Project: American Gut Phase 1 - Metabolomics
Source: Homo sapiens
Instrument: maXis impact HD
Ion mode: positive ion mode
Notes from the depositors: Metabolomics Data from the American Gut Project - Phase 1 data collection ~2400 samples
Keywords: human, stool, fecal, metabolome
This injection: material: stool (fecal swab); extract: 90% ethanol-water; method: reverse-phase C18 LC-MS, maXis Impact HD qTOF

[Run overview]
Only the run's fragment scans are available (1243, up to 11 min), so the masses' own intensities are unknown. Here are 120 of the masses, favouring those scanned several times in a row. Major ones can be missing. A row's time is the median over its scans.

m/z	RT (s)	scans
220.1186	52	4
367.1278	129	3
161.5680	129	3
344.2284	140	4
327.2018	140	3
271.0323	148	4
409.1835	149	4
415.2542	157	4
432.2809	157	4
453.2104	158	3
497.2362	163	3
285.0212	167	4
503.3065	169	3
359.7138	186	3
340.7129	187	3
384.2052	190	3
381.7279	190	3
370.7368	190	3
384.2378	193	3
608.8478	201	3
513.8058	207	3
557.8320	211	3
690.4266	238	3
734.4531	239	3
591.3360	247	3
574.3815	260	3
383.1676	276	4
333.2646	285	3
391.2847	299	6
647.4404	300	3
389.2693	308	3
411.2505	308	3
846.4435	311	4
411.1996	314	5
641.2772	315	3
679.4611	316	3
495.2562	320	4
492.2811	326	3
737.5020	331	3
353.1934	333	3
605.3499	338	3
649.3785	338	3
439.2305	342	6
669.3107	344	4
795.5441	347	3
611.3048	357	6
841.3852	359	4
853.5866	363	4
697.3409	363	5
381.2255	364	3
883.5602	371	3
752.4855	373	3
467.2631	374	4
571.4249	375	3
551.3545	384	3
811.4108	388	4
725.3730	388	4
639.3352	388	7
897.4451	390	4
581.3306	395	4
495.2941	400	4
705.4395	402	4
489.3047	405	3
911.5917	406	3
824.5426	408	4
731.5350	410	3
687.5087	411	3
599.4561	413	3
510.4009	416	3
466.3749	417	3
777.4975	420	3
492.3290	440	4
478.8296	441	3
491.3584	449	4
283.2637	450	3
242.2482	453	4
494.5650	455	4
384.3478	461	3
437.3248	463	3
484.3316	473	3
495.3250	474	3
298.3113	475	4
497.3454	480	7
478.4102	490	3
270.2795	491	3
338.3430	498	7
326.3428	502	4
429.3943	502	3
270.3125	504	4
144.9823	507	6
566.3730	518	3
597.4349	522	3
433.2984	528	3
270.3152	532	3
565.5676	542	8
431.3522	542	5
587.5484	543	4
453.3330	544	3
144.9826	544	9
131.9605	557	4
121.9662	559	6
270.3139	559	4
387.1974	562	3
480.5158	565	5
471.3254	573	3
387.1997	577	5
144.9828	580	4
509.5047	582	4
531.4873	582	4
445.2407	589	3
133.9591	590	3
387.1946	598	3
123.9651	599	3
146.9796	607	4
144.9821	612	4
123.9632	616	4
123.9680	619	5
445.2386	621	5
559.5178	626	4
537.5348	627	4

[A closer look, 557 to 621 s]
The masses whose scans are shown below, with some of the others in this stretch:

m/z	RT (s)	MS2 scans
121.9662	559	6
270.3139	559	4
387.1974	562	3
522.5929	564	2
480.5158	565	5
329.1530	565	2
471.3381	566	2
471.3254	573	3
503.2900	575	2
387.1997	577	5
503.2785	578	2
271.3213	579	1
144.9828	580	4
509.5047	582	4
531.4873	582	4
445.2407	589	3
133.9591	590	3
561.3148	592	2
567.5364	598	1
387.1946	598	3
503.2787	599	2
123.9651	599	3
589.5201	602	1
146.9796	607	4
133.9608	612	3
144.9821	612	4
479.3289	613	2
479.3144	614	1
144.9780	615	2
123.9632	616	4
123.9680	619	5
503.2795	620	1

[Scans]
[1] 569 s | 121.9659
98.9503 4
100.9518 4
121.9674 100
Likely inorganic or metal-containing ion. This scan alone may not settle the call. Estimated probability 0.64.

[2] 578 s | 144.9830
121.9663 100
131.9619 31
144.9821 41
Ion formula probably C5H2N2NaS+. This scan alone may not settle the call. Much of the strong signal is not assigned to this ion.

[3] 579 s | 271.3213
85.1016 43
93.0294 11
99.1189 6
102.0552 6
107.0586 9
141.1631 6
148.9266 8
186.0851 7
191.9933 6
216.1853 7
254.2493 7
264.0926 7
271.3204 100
No annotation.

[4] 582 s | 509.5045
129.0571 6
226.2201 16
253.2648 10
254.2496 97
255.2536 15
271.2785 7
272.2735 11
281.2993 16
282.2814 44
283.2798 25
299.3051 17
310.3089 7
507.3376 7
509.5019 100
Ion formula probably C32H65N2O2+. This scan alone may not settle the call.

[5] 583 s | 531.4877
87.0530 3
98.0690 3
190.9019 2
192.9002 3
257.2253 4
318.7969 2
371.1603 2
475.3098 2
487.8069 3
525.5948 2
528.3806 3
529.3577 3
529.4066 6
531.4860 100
Ion formula probably C32H64N2NaO2+. Another ion of the same compound would help confirm this.

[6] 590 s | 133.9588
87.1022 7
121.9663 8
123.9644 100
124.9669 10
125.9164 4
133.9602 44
Likely inorganic or metal-containing ion. Estimated probability 0.80.

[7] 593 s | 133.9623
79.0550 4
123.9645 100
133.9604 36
Likely inorganic or metal-containing ion. Estimated probability 0.80.

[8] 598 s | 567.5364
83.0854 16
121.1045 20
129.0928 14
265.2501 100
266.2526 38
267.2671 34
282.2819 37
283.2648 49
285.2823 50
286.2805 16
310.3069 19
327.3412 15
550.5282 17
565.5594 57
Ion formula C36H71O4+; adduct and structure open. This scan alone may not settle the call. Much of the strong signal is not assigned to this ion.

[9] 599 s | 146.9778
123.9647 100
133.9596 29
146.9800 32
Likely inorganic or metal-containing ion. Estimated probability 0.80.

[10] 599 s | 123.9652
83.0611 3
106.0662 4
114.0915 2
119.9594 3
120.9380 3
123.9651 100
Likely inorganic or metal-containing ion. This scan alone may not settle the call. Estimated probability 0.66.

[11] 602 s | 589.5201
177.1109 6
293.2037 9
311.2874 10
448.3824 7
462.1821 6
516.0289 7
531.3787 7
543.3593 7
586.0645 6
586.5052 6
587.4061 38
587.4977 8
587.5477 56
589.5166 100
Ion formula probably C38H69O4+. This scan alone may not settle the call.

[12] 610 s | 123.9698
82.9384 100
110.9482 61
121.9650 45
Likely inorganic or metal-containing ion. This scan alone may not settle the call. Estimated probability 0.72.

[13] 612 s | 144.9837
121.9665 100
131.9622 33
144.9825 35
Ion formula probably C5H2N2NaS+. This scan alone may not settle the call. Much of the strong signal is not assigned to this ion.

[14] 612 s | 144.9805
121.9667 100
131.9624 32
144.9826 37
Likely inorganic or metal-containing ion. Estimated probability 0.80.

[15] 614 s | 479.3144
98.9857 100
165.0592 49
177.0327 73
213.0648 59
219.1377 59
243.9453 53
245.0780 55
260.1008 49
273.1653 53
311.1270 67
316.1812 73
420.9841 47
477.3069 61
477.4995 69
Ion formula probably C24H48O7P+. This scan alone may not settle the call.

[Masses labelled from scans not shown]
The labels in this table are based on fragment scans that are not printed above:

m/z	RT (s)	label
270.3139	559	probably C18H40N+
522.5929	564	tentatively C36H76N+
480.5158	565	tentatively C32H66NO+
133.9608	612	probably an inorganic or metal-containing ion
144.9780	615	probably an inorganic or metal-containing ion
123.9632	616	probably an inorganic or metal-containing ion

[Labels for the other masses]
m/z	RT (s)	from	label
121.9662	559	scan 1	probably an inorganic or metal-containing ion
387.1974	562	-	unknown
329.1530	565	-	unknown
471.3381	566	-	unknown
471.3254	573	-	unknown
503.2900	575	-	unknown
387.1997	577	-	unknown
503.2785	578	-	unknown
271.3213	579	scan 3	unknown
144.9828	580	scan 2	tentatively C5H2N2NaS+ (the spectrum may be mixed)
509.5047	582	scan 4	tentatively C32H65N2O2+
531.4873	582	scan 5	tentatively C32H64N2NaO2+
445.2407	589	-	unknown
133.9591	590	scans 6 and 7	probably an inorganic or metal-containing ion
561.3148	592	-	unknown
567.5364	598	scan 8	probably C36H71O4+ (the spectrum may be mixed)
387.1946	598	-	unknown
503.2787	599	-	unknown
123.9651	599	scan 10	probably an inorganic or metal-containing ion
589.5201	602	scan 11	tentatively C38H69O4+
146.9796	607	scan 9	probably an inorganic or metal-containing ion
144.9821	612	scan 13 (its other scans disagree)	tentatively C5H2N2NaS+ (the spectrum may be mixed)
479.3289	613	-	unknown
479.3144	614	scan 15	tentatively C24H48O7P+
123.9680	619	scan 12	probably an inorganic or metal-containing ion
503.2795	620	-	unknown